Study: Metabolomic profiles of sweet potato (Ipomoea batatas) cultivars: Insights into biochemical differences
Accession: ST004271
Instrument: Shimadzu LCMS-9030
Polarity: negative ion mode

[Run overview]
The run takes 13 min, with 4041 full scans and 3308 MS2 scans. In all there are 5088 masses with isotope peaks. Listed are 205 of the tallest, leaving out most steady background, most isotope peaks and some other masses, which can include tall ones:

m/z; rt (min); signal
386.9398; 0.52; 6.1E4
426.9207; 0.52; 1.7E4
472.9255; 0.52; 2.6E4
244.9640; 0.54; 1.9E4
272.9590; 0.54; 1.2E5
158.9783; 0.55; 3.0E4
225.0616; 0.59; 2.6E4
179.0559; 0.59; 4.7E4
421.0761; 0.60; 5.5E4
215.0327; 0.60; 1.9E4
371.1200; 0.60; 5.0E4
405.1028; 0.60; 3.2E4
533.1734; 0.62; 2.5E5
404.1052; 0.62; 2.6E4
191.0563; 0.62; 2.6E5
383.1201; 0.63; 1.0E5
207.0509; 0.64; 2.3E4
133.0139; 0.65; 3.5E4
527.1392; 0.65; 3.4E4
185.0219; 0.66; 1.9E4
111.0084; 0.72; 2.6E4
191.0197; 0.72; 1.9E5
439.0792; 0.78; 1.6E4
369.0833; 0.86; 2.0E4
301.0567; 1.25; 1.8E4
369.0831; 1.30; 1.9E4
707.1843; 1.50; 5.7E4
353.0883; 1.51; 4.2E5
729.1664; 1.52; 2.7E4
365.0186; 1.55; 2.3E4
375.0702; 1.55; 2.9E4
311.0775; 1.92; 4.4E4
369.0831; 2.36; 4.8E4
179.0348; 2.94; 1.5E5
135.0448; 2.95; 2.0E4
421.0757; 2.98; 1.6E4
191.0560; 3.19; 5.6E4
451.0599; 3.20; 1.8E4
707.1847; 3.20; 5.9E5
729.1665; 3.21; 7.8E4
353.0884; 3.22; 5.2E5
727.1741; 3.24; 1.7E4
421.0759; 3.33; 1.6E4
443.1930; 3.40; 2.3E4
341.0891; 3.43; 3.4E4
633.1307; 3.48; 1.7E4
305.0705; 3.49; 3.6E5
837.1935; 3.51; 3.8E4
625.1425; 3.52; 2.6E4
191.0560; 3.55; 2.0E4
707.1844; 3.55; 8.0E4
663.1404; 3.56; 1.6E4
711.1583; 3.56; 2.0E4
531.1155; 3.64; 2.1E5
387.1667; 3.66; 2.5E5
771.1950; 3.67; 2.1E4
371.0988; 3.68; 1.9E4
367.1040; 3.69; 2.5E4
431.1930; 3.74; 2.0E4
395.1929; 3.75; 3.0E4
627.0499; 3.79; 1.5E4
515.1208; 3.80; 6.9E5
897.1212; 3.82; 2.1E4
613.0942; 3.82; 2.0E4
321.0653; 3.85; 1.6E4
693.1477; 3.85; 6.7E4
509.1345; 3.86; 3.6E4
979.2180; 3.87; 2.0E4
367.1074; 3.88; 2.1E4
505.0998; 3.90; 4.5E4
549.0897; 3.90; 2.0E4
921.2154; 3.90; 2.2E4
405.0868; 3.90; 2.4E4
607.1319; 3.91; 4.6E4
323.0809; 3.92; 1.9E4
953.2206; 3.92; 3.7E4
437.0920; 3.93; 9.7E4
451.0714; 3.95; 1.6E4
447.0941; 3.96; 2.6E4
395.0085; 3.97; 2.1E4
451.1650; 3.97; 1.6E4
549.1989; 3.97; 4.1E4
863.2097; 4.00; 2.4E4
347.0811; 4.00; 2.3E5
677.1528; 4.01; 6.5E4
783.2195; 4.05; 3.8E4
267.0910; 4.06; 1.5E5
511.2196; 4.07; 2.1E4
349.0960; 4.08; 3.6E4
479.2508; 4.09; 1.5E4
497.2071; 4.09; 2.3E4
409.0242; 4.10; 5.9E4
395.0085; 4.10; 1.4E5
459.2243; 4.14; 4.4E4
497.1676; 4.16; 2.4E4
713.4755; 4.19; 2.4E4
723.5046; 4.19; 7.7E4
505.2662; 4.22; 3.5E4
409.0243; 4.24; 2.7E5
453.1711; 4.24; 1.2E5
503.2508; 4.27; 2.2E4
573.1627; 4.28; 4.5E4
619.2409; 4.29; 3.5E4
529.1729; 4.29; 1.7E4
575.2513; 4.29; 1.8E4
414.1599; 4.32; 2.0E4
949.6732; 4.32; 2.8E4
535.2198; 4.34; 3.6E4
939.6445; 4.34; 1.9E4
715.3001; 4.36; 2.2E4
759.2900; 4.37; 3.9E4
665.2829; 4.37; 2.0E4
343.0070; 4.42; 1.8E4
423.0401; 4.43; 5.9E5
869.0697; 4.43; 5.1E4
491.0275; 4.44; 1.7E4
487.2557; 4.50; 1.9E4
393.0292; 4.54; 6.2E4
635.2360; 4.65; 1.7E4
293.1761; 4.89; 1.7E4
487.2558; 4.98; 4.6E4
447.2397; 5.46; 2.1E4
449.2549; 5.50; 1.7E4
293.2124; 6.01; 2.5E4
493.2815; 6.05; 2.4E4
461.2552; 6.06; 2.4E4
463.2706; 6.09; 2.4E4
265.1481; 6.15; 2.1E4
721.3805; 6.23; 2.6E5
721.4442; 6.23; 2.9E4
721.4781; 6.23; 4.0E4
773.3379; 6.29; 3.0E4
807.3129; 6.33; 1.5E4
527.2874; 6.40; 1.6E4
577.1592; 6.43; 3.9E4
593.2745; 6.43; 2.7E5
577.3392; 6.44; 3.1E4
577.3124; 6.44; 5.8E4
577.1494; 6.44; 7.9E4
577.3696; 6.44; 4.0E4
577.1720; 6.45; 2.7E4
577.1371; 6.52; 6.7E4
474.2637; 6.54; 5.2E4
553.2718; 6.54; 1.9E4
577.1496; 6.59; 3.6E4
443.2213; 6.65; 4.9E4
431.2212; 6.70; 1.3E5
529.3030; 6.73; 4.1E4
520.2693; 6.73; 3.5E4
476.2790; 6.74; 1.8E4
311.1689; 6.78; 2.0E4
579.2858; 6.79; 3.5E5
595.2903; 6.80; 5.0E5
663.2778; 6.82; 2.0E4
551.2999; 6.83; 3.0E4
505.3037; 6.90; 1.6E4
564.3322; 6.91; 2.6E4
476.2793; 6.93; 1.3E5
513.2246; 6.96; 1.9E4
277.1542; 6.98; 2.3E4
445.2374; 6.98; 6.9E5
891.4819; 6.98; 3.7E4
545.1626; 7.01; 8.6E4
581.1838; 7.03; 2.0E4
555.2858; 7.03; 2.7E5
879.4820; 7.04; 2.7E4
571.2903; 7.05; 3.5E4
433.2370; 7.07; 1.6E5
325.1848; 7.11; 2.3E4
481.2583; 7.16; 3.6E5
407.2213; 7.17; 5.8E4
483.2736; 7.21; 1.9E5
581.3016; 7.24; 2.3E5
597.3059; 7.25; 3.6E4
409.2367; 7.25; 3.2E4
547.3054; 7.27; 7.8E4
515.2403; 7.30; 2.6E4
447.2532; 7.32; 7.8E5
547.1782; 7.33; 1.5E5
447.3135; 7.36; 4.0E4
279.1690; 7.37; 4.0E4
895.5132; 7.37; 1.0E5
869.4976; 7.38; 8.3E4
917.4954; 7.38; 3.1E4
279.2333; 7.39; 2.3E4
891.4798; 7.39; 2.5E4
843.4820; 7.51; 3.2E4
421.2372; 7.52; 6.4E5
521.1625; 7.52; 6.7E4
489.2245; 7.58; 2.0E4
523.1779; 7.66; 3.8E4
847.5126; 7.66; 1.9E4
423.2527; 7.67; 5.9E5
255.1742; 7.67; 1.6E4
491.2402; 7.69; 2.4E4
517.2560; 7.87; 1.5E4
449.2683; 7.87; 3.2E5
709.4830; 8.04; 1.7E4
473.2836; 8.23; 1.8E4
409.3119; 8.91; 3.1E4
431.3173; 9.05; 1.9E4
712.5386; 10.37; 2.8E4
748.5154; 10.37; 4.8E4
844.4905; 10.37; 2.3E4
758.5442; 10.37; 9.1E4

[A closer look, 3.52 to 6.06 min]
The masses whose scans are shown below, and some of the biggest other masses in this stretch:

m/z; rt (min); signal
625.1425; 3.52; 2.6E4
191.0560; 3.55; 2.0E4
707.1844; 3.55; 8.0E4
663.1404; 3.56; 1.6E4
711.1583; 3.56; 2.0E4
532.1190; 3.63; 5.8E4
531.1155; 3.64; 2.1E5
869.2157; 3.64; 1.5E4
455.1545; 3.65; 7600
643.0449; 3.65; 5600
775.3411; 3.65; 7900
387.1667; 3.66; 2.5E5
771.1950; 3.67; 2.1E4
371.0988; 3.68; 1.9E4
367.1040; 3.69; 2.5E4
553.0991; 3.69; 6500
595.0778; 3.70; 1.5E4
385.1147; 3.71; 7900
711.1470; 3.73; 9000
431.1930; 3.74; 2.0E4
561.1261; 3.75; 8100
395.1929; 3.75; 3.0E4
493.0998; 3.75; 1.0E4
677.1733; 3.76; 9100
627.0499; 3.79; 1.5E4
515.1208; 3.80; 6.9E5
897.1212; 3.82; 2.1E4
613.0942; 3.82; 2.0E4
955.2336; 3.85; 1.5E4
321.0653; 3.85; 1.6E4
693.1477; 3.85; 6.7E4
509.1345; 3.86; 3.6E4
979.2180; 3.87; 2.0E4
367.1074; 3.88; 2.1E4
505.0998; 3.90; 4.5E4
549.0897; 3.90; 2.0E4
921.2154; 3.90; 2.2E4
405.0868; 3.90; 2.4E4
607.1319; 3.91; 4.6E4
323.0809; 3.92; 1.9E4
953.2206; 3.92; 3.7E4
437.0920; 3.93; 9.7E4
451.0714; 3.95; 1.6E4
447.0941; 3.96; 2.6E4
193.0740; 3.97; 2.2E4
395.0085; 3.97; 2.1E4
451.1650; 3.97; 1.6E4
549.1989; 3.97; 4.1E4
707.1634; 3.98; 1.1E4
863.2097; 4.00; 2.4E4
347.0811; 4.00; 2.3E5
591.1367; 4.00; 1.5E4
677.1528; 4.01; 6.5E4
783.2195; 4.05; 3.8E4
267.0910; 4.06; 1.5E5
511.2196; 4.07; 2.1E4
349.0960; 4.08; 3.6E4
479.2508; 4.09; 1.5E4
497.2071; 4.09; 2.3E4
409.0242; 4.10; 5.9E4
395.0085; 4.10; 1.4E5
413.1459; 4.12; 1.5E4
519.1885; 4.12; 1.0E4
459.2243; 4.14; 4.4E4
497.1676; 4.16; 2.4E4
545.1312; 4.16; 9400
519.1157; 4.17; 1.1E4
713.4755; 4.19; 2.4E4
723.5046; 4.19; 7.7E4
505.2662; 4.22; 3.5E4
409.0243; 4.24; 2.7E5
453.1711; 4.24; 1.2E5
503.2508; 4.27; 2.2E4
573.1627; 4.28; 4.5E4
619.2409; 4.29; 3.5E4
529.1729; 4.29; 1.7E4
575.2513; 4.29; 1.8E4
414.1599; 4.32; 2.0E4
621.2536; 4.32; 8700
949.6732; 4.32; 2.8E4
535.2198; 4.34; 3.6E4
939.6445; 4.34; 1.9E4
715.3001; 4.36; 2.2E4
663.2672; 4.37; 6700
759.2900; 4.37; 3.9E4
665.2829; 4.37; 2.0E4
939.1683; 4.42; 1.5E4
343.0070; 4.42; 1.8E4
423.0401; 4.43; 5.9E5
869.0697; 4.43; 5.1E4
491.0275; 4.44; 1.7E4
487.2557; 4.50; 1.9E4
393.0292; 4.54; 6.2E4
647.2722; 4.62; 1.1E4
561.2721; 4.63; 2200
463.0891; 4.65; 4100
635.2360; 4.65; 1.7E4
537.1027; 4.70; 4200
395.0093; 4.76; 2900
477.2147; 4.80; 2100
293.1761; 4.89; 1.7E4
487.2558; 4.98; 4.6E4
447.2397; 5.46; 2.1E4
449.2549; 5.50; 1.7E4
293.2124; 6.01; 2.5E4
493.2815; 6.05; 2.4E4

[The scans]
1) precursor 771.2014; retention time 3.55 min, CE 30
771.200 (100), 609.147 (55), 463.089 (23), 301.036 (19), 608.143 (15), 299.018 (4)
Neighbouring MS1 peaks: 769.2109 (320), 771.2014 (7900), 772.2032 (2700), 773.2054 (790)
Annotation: [M-H]- of C33H40O21; a weak lead is moricandin, CC1OC(Oc2cc(O)c3c(=O)c(OC4OC(CO)C(O)C(O)C4O)c(-c4ccc(OC5OC(CO)C(O)C(O)C5O)c(O)c4)oc3c2)C(O)C(O)C1O or something close to it. Estimated probability 0.52. Class: Flavonoids.
Peaks: 463.089 C21H19O12-; 608.143 C20H32O21-•; 609.147 C27H29O16-; 771.200 C33H39O21- precursor

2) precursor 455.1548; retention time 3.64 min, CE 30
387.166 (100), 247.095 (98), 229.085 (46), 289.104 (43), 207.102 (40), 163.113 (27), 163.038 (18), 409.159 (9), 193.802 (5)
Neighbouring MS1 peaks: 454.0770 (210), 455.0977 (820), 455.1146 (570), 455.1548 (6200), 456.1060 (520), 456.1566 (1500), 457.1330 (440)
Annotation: Likely formula C18H28O9 ([M-H+HCOONa]-, ion C19H28NaO11-). Estimated probability 0.91. Class: Fatty Acyls. This ion alone may not settle the call.
Peaks: 163.038 C7H8NaO3-; 163.113 C11H15O-; 207.102 C12H15O3-; 229.085 C12H14NaO3-; 247.095 C12H16NaO4-; 387.166 C18H27O9-

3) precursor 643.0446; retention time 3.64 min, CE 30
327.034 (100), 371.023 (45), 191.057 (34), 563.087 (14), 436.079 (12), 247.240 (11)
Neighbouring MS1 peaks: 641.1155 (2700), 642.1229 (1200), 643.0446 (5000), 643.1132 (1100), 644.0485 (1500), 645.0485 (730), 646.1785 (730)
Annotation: Candidate ion formulas, none certain: C25H23O16S2- 0.16. Losses from the precursor: SO3 to 563.087.

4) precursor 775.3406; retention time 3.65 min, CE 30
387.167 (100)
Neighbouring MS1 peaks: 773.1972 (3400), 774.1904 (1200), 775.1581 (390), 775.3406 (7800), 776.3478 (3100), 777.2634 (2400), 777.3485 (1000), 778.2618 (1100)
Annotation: Comes out with scan 2, and the two masses fit one molecule, C18H28O9, as [M-H+HCOONa]- there and [2M-H]- here. So this ion is probably C36H55O18-.

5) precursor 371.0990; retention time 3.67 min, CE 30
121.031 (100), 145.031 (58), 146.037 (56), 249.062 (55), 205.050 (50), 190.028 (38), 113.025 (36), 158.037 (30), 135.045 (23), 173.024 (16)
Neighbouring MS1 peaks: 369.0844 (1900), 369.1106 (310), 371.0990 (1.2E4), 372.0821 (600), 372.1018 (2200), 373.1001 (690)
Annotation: Tentative composition C16H19O10-. Estimated probability 0.80.
Peaks: 113.025 C5H5O3-; 135.045 C8H7O2-; 146.037 C9H6O2-•; 158.037 C10H6O2-•; 190.028 C10H6O4-•; 205.050 C11H9O4-; 249.062 C9H13O8-

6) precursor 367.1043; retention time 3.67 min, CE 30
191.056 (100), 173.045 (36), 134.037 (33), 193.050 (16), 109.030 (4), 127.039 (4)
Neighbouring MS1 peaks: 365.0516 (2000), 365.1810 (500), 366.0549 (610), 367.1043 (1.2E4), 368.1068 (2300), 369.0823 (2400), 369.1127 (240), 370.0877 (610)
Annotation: [M-H]- of C17H20O9, probably 3-O-Feruloylquinic acid, COc1cc(C=CC(=O)OC2CC(O)(C(=O)O)CC(O)C2O)ccc1O. Estimated probability 0.77. Class: Organooxygen compounds.
Peaks: 109.030 C6H5O2-; 134.037 C8H6O2-•; 173.045 C7H9O5-; 191.056 C7H11O6- quinate; 193.050 C10H9O4-
Possible structures for C17H20O9 [M-H]- (probability): 3-O-Feruloylquinic acid, COc1cc(C=CC(=O)OC2CC(O)(C(=O)O)CC(O)C2O)ccc1O: 0.77; 4-Feruloylquinic acid, COc1cc(C=CC(=O)OC2C(O)CC(O)(C(=O)O)CC2O)ccc1O: 0.09; something else: 0.14

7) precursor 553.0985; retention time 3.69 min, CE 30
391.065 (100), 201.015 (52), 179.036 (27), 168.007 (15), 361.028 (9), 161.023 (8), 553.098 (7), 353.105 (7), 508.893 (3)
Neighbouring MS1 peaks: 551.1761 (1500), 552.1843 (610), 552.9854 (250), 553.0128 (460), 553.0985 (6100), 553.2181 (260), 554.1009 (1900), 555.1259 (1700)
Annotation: Likely formula C25H24O13 ([M+Na-2H]-, ion C25H22NaO13-). This ion alone may not settle the call. Estimated probability 0.93.
Peaks: 168.007 C7H4O5-•; 179.036 C9H7O4-; 553.098 C25H22NaO13- precursor

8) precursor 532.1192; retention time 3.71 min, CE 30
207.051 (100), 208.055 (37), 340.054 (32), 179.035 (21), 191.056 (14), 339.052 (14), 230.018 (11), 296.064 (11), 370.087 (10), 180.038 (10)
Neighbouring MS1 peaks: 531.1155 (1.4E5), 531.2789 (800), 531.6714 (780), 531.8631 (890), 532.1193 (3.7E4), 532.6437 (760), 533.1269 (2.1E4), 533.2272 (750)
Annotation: Likely formula C25H24O13 ([M-H]-, ion C25H23O13-). The selected precursor is its M+1 isotope peak. Estimated probability 0.93.

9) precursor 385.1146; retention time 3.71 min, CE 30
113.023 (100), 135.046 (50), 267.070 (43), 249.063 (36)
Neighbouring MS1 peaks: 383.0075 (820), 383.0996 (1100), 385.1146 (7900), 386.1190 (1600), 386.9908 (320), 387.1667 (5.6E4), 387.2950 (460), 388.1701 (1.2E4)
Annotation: Tentative composition C17H21O10-. A better scan would help confirm this.

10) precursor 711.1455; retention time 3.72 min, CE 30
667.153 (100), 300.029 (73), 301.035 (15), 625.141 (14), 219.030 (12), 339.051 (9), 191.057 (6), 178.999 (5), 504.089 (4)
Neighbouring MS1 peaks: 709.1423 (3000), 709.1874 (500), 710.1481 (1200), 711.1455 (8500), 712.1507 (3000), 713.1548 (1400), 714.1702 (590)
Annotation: Likely formula C30H32O20 ([M-H]-, ion C30H31O20-). Estimated probability 0.98. Class: Flavonoids.
Peaks: 191.057 C7H11O6-; 219.030 C11H7O5-; 339.051 C18H11O7-; 625.141 C27H29O17-; 667.153 C29H31O18-
Possible structures for C30H32O20 [M-H]- (probability): O=C(O)CC(=O)OCC1OC(OC2C(Oc3c(-c4ccc(O)c(O)c4)oc4cc(O)cc(O)c4c3=O)OC(CO)C(O)C2O)C(O)C(O)C1O (in silico): 0.14; O=C(O)CC(=O)OCC1OC(Oc2c(-c3ccc(O)c(O)c3)oc3cc(O)cc(O)c3c2=O)C(OC2OC(CO)C(O)C(O)C2O)C(O)C1O (in silico): 0.07; something else: 0.79

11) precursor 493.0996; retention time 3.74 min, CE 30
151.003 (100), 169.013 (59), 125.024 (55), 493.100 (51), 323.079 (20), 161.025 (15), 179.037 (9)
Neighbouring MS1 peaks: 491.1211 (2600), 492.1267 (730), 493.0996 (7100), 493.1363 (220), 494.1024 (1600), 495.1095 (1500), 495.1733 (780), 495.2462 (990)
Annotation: Likely formula C22H22O13 ([M-H]-, ion C22H21O13-). Estimated probability 0.99.
Peaks: 125.024 C6H5O3-; 161.025 C9H5O3-; 169.013 C7H5O5-; 493.100 C22H21O13- precursor

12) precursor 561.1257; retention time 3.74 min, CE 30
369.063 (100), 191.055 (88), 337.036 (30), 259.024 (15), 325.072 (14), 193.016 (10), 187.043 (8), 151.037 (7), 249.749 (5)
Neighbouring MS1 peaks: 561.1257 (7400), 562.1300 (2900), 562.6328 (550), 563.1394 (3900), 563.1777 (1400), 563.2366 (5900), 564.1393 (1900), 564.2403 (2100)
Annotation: Composition C26H25O14-; not identified further. Estimated probability 0.97.
Peaks: 191.055 C7H11O6-; 259.024 C13H7O6-; 325.072 C18H13O6-

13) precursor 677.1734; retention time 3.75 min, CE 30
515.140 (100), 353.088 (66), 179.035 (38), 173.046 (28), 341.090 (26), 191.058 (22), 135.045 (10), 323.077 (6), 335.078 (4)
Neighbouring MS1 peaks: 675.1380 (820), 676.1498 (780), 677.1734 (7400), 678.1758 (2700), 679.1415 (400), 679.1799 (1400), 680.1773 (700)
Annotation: Likely formula C31H34O17 ([M-H]-, ion C31H33O17-). Estimated probability 0.99. Class: Organooxygen compounds.
Peaks: 135.045 C8H7O2-; 179.035 C9H7O4-; 323.077 C15H15O8-; 335.078 C16H15O8-; 353.088 C16H17O9-; 515.140 C22H27O14-
Possible structures for C31H34O17 [M-H]- (probability): O=C(C=Cc1ccc(O)c(O)c1)OC1CC(O)(C(=O)O)CC(O)C1OC(=O)C=Cc1ccc(OC2OC(CO)C(O)C(O)C2O)c(O)c1: 0.16; O=C(C=Cc1ccc(OC2OC(CO)C(O)C(O)C2O)c(O)c1)OC1CC(OC(=O)C=Cc2ccc(O)c(O)c2)(C(=O)O)CC(O)C1O: 0.04; something else: 0.80

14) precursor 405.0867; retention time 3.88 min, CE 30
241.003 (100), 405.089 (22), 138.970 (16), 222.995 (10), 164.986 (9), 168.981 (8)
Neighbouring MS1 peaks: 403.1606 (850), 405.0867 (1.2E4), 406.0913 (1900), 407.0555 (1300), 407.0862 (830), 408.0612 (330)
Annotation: Likely formula C16H22O10S ([M-H]-, ion C16H21O10S-). Estimated probability 0.96.
Peaks: 138.970 C2H3O5S-; 164.986 C4H5O5S-; 168.981 C3H5O6S-; 241.003 C6H9O8S-; 405.089 C16H21O10S- precursor
Possible structures for C16H22O10S [M-H]- (probability): C=CCc1ccc(OC2OC(COS(=O)(=O)O)C(O)C(O)C2O)c(OC)c1 (in silico): 0.06; CC(=O)CCc1ccc(OC2OC(COS(=O)(=O)O)C(O)C(O)C2O)cc1 (in silico): 0.04; something else: 0.90

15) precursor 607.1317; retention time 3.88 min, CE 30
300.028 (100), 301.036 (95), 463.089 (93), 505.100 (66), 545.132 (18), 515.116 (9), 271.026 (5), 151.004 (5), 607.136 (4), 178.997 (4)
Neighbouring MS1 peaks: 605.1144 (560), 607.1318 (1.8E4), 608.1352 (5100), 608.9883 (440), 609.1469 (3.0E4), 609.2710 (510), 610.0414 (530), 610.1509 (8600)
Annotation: Composition C27H27O16-; not identified further. Estimated probability 1.00. Class: Flavonoids.
Peaks: 300.028 C15H8O7-•; 301.036 C15H9O7-; 505.100 C23H21O13-; 607.136 C27H27O16- precursor

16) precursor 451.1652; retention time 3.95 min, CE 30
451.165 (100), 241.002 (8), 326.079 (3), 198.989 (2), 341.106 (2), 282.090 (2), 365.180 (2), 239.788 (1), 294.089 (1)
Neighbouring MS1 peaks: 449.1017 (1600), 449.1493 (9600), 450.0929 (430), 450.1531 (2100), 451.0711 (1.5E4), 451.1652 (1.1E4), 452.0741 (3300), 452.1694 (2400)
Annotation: Likely formula C19H32O10S ([M-H]-, ion C19H31O10S-). A better scan would help confirm this. Estimated probability 0.91. The spectrum may be mixed.
Peaks: 241.002 C6H9O8S-; 341.106 C16H21O6S-; 451.165 C19H31O10S- precursor

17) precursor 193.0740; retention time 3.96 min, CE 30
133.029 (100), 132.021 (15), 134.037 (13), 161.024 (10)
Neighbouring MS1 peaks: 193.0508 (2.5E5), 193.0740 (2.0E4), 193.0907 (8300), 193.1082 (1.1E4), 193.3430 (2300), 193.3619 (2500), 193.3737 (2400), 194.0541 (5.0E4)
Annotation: Candidate ion formulas, none certain: C8H9N4O2- 0.19. The spectrum may be mixed.

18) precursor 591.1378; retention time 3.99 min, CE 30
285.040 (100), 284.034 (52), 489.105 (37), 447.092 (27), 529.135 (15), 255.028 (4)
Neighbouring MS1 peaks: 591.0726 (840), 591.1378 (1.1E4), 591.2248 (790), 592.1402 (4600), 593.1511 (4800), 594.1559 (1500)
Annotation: Composition C27H27O15-; not identified further. Estimated probability 1.00. Class: Flavonoids.
Peaks: 285.040 C15H9O6-; 447.092 C21H19O11-; 489.105 C23H21O12-; 529.135 C26H25O12-

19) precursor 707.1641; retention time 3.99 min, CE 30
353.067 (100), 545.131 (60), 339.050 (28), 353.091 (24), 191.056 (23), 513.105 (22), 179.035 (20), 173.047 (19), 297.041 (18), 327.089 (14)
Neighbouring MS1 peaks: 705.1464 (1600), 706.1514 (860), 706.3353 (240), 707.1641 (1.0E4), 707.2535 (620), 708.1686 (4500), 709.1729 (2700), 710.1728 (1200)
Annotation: Composition C35H31O16-; not identified further. Estimated probability 0.99. Class: 2-arylbenzofuran flavonoids.
Peaks: 179.035 C9H7O4-; 191.056 C7H11O6-; 339.050 C18H11O7-; 353.067 C19H13O7-; 513.105 C25H21O12-; 545.131 C26H25O13-

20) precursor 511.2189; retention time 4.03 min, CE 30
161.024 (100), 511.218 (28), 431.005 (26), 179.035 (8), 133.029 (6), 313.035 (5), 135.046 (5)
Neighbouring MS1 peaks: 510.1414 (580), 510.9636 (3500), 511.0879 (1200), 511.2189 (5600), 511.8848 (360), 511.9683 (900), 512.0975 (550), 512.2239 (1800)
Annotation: Likely formula C25H36O11 ([M-H]-, ion C25H35O11-). Estimated probability 0.97.
Peaks: 133.029 C8H5O2-; 135.046 C8H7O2-; 161.024 C9H5O3-; 179.035 C9H7O4-; 511.218 C25H35O11- precursor

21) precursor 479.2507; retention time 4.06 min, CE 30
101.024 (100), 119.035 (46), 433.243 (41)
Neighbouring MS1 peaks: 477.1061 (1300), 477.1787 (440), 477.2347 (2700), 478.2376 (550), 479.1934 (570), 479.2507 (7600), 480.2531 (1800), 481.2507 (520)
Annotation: Composition C22H39O11-; not identified further. Estimated probability 0.98.
Peaks: 101.024 C4H5O3-; 119.035 C4H7O4-; 433.243 C21H37O9-

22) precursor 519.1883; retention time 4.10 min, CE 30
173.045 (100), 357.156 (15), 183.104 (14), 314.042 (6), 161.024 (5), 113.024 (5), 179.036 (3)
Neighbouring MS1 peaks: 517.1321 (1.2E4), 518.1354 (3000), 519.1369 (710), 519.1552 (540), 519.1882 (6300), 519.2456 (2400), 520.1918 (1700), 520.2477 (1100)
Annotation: Likely formula C26H32O11 ([M-H]-, ion C26H31O11-). Estimated probability 0.98. Class: Organooxygen compounds.
Peaks: 113.024 C5H5O3-; 161.024 C9H5O3-; 173.045 C7H9O5-; 357.156 C17H25O8-

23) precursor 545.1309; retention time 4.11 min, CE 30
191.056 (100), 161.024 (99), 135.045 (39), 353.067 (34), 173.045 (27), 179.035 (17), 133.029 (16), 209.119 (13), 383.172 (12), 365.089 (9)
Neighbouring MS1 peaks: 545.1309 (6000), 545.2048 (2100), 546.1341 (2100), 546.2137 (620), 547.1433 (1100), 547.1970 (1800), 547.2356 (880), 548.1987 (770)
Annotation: Composition C26H25O13-; not identified further. Estimated probability 0.99. Class: Organooxygen compounds.
Peaks: 133.029 C8H5O2-; 135.045 C8H7O2-; 161.024 C9H5O3-; 173.045 C7H9O5-; 179.035 C9H7O4-; 191.056 C7H11O6-; 209.119 C12H17O3-; 353.067 C19H13O7-

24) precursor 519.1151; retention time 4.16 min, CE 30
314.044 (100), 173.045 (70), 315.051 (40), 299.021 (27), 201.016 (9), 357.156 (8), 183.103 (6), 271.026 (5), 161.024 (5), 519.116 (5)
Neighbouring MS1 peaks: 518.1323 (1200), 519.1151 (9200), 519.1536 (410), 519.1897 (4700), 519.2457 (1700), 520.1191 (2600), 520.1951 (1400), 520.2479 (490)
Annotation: Likely formula C24H24O13 ([M-H]-, ion C24H23O13-). Estimated probability 0.96. Class: Flavonoids.
Peaks: 161.024 C9H5O3-; 173.045 C7H9O5-; 183.103 C10H15O3-; 314.044 C16H10O7-•; 315.051 C16H11O7-; 519.116 C24H23O13- precursor

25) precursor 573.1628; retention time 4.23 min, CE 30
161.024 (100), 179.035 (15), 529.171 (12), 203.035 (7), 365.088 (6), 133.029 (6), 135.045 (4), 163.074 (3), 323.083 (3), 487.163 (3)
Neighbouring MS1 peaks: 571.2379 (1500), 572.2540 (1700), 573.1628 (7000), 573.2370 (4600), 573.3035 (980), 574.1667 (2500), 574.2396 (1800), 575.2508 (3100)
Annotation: Likely formula C28H30O13 ([M-H]-, ion C28H29O13-). Estimated probability 0.99. Class: Organooxygen compounds.
Peaks: 133.029 C8H5O2-; 161.024 C9H5O3-; 179.035 C9H7O4-; 203.035 C11H7O4-; 365.088 C17H17O9-; 529.171 C27H29O11-

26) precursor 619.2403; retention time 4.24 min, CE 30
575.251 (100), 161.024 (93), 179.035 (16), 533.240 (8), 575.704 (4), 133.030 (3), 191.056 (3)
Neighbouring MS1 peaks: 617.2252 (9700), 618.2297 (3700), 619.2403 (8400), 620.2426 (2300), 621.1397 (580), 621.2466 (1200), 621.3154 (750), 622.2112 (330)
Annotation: Tentative composition C31H39O13-. Estimated probability 0.60.
Peaks: 161.024 C9H5O3-; 179.035 C9H7O4-; 533.240 C28H37O10-; 575.251 C30H39O11-

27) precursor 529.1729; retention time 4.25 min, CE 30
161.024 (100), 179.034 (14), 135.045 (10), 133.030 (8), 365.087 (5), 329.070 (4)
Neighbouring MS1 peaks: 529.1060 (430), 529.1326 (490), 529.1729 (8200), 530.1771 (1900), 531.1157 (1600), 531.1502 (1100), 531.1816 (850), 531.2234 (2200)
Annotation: Likely formula C27H30O11 ([M-H]-, ion C27H29O11-). Estimated probability 0.99. Class: Organooxygen compounds.
Peaks: 133.030 C8H5O2-; 135.045 C8H7O2-; 161.024 C9H5O3-; 179.034 C9H7O4-; 365.087 C17H17O9-

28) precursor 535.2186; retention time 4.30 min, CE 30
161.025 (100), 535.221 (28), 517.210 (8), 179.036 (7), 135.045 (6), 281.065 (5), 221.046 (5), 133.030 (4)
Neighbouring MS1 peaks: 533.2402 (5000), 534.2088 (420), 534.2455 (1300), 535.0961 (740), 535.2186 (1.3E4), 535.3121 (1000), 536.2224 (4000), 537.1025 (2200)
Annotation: Likely formula C27H36O11 ([M-H]-, ion C27H35O11-). Estimated probability 0.99.
Peaks: 133.030 C8H5O2-; 135.045 C8H7O2-; 161.025 C9H5O3-; 179.036 C9H7O4-; 221.046 C11H9O5-; 535.221 C27H35O11- precursor

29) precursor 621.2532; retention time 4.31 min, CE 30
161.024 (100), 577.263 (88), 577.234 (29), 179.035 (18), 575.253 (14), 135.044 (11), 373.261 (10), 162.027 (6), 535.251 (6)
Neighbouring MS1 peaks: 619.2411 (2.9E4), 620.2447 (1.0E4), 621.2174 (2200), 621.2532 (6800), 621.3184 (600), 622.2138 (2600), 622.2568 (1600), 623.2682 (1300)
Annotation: Composition C31H41O13-; not identified further. Estimated probability 0.97.
Peaks: 135.044 C8H7O2-; 161.024 C9H5O3-; 179.035 C9H7O4-; 577.263 C30H41O11-

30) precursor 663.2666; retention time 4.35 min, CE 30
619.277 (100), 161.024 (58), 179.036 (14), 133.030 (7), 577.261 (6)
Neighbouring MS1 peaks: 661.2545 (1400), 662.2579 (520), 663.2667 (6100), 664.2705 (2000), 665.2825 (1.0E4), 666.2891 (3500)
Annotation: Likely formula C33H44O14 ([M-H]-, ion C33H43O14-). Estimated probability 0.98.
Peaks: 133.030 C8H5O2-; 161.024 C9H5O3-; 179.036 C9H7O4-; 619.277 C32H43O12-

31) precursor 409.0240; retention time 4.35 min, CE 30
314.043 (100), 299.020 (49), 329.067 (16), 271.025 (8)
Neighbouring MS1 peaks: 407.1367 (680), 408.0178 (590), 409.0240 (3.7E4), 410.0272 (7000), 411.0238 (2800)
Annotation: Likely formula C17H14O10S ([M-H]-, ion C17H13O10S-). Estimated probability 0.99. Class: Flavonoids.
Peaks: 314.043 C16H10O7-•; 329.067 C17H13O7-

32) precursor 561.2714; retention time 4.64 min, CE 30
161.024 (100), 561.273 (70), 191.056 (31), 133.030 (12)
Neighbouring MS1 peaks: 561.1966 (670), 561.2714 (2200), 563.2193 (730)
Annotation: Likely formula C30H42O10 ([M-H]-, ion C30H41O10-). Estimated probability 0.95.
Peaks: 133.030 C8H5O2-; 161.024 C9H5O3-; 191.056 C7H11O6-; 561.273 C30H41O10- precursor

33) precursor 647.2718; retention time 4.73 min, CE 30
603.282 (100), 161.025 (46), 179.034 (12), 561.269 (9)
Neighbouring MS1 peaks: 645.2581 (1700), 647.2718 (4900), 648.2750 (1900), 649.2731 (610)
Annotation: Composition C33H43O13-; not identified further. Estimated probability 0.98.
Peaks: 161.025 C9H5O3-; 561.269 C30H41O10-; 603.282 C32H43O11-

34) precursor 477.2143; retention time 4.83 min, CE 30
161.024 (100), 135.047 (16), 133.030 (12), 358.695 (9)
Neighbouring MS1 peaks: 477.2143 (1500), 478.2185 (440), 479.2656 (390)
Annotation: Likely formula C25H34O9 ([M-H]-, ion C25H33O9-). Estimated probability 0.98.
Peaks: 133.030 C8H5O2-; 161.024 C9H5O3-

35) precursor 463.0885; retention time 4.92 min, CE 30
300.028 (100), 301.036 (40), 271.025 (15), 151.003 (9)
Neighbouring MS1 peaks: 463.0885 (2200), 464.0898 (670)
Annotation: Likely Hyperoside, O=c1c(OC2OC(CO)C(O)C(O)C2O)c(-c2ccc(O)c(O)c2)oc2cc(O)cc(O)c12 or a close isomer (C21H20O12, [M-H]-). Estimated probability 0.81. Class: Flavonoids.
Peaks: 300.028 C15H8O7-•; 301.036 C15H9O7-
Possible structures for C21H20O12 [M-H]- (probability): Hyperoside, O=c1c(OC2OC(CO)C(O)C(O)C2O)c(-c2ccc(O)c(O)c2)oc2cc(O)cc(O)c12: 0.28; Isoquercitroside, O=c1c(OC2OC(C(O)CO)C(O)C2O)c(-c2ccc(O)c(O)c2)oc2cc(O)cc(O)c12: 0.09; something else: 0.63

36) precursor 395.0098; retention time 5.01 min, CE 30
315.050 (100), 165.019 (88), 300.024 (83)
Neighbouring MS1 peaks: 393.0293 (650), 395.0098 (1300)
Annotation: Likely formula C16H12O10S ([M-H]-, ion C16H11O10S-). Estimated probability 0.98. Class: Flavonoids.
Peaks: 165.019 C8H5O4-; 315.050 C16H11O7-
Possible structures for C16H12O10S [M-H]- (probability): Rhamnetin 3-O-sulfate, COc1cc(O)c2c(=O)c(OS(=O)(=O)O)c(-c3ccc(O)c(O)c3)oc2c1: 0.07; COc1cc(O)c2c(=O)c(O)c(-c3ccc(O)c(OS(=O)(=O)O)c3)oc2c1 (in silico): 0.07; something else: 0.86

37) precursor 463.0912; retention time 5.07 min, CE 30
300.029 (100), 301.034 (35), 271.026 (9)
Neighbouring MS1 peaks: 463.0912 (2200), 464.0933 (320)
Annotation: Composition C21H19O12-; not identified further.

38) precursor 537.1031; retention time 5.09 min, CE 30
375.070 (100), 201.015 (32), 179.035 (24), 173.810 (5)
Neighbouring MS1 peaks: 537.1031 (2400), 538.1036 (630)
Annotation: [M+Na-2H]- of C25H24O12, probably 3,4-di-O-caffeoylquinic acid, O=C(C=Cc1ccc(O)c(O)c1)OC1CC(O)(C(=O)O)CC(O)C1OC(=O)C=Cc1ccc(O)c(O)c1. Estimated probability 0.74. Class: Organooxygen compounds. This ion alone may not settle the call.
Peaks: 179.035 C9H7O4- caffeate; 375.070 C16H16NaO9-

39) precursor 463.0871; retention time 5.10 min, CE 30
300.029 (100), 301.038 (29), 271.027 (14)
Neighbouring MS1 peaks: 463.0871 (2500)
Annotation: Tentative composition C21H19O12-. A better scan would help confirm this.

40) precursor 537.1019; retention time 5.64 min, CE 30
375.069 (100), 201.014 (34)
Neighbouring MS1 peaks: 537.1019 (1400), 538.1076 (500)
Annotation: [M+Na-2H]- of C25H24O12, probably 3,4-di-O-caffeoylquinic acid, O=C(C=Cc1ccc(O)c(O)c1)OC1CC(O)(C(=O)O)CC(O)C1OC(=O)C=Cc1ccc(O)c(O)c1. Estimated probability 0.74. Class: Organooxygen compounds. This ion alone may not settle the call.
Peaks: 375.069 C16H16NaO9-

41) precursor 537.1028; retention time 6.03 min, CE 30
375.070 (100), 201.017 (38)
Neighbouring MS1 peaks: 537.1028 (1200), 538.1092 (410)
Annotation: [M+Na-2H]- of C25H24O12, probably 3,4-di-O-caffeoylquinic acid, O=C(C=Cc1ccc(O)c(O)c1)OC1CC(O)(C(=O)O)CC(O)C1OC(=O)C=Cc1ccc(O)c(O)c1. Estimated probability 0.74. Class: Organooxygen compounds. This ion alone may not settle the call.
Peaks: 201.017 C9H6NaO4-; 375.070 C16H16NaO9-

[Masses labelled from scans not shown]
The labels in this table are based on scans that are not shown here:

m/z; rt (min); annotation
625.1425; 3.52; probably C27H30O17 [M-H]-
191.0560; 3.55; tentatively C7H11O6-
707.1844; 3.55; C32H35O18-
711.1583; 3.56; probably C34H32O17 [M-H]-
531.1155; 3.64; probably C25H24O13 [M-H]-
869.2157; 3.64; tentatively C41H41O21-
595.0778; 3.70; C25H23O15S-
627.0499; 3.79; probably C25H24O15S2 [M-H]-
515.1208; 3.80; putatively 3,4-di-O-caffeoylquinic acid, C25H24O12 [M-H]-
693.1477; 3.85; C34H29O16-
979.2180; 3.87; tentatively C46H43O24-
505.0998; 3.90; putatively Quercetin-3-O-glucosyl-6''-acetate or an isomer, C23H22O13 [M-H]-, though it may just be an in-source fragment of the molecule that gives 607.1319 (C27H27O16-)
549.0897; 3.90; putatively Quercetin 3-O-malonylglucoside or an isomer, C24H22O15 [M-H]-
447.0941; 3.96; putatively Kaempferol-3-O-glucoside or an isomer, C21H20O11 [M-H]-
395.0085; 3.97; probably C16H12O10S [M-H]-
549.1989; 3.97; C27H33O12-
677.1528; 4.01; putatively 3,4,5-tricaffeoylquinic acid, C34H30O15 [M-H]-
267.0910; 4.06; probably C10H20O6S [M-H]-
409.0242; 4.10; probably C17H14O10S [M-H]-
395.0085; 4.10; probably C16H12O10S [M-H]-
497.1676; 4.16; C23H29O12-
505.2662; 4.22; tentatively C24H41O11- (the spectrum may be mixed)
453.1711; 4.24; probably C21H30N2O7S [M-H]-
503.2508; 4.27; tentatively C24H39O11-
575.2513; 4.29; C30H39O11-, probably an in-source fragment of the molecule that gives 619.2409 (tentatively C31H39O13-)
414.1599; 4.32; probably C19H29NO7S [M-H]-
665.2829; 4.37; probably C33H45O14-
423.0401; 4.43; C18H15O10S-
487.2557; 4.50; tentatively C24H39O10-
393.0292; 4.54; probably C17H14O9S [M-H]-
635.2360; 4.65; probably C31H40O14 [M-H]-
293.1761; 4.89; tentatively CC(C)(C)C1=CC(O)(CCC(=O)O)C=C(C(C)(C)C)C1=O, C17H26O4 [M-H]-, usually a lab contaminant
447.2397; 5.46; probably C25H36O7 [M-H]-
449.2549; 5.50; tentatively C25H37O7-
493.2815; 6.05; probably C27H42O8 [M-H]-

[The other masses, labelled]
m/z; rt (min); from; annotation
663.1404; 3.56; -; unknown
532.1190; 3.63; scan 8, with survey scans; probably an isotope peak of 531.1155
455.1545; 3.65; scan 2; probably C18H28O9 [M-H+HCOONa]-
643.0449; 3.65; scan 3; unknown
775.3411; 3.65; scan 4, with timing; probably [2M-H]- of the molecule that gives 455.1545 (C18H28O9)
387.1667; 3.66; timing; probably [M-H]- of the molecule that gives 455.1545 (C18H28O9)
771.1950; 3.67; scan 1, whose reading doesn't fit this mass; unknown
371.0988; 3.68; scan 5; tentatively C16H19O10-
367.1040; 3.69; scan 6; likely 3-O-Feruloylquinic acid, C17H20O9 [M-H]-
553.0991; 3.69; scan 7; probably C25H24O13 [M+Na-2H]-
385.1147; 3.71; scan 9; tentatively C17H21O10-
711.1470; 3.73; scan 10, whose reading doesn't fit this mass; unknown
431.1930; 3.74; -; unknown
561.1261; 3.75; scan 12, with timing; probably [M+HCOO]- of the molecule that gives 515.1208 (putatively 3,4-di-O-caffeoylquinic acid)
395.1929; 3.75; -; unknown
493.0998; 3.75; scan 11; probably C22H22O13 [M-H]-
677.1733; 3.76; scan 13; probably C31H34O17 [M-H]-
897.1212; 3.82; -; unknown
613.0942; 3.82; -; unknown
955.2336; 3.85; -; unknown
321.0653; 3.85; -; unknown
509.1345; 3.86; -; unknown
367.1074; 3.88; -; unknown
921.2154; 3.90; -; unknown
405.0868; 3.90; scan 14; probably C16H22O10S [M-H]-
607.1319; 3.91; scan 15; C27H27O16-
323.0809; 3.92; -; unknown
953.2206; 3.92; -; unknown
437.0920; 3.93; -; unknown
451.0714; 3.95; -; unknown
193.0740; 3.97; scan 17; unknown
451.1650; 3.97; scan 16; probably C19H32O10S [M-H]- (the spectrum may be mixed)
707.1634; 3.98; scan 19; C35H31O16-
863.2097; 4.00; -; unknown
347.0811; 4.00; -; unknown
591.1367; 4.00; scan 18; C27H27O15-
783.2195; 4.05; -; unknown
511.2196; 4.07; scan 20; probably C25H36O11 [M-H]-
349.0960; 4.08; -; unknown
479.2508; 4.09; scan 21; C22H39O11-
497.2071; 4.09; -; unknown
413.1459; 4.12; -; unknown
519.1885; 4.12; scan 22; probably C26H32O11 [M-H]-
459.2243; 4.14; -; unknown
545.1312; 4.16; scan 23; C26H25O13-
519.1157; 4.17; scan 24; probably C24H24O13 [M-H]-
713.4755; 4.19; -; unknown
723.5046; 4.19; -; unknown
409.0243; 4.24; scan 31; probably C17H14O10S [M-H]-
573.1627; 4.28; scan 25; probably C28H30O13 [M-H]-
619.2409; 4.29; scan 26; tentatively C31H39O13-
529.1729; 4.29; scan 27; probably C27H30O11 [M-H]-
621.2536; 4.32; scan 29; C31H41O13-
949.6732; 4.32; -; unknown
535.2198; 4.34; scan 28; probably C27H36O11 [M-H]-
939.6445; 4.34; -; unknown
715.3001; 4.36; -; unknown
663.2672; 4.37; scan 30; probably C33H44O14 [M-H]-
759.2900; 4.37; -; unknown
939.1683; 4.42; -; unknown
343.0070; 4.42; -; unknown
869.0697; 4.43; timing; probably [2M+Na-2H]- of the molecule that gives 423.0401 (C18H16O10S)
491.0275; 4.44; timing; probably [M-H+HCOONa]- of the molecule that gives 423.0401 (C18H16O10S)
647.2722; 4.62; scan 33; C33H43O13-
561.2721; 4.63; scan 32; probably C30H42O10 [M-H]-
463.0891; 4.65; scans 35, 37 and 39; likely Hyperoside or an isomer, C21H20O12 [M-H]-
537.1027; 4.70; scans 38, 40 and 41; likely 3,4-di-O-caffeoylquinic acid, C25H24O12 [M+Na-2H]-
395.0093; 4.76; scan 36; probably C16H12O10S [M-H]-
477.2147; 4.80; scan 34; probably C25H34O9 [M-H]-
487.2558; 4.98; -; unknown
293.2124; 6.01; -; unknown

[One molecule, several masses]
- At 3.65 min, 3 masses probably come from one molecule, C18H28O9: 455.1545 [M-H+HCOONa]-, 387.1667 [M-H]- and 775.3411 [2M-H]-.
- At 3.80 min, 2 masses probably come from one molecule, putatively 3,4-di-O-caffeoylquinic acid (C25H24O12): 515.1208 [M-H]- and 561.1261 [M+HCOO]-.
- At 4.43 min, 3 masses probably come from one molecule, C18H16O10S: 423.0401 [M-H]-, 491.0275 [M-H+HCOONa]- and 869.0697 [2M+Na-2H]-.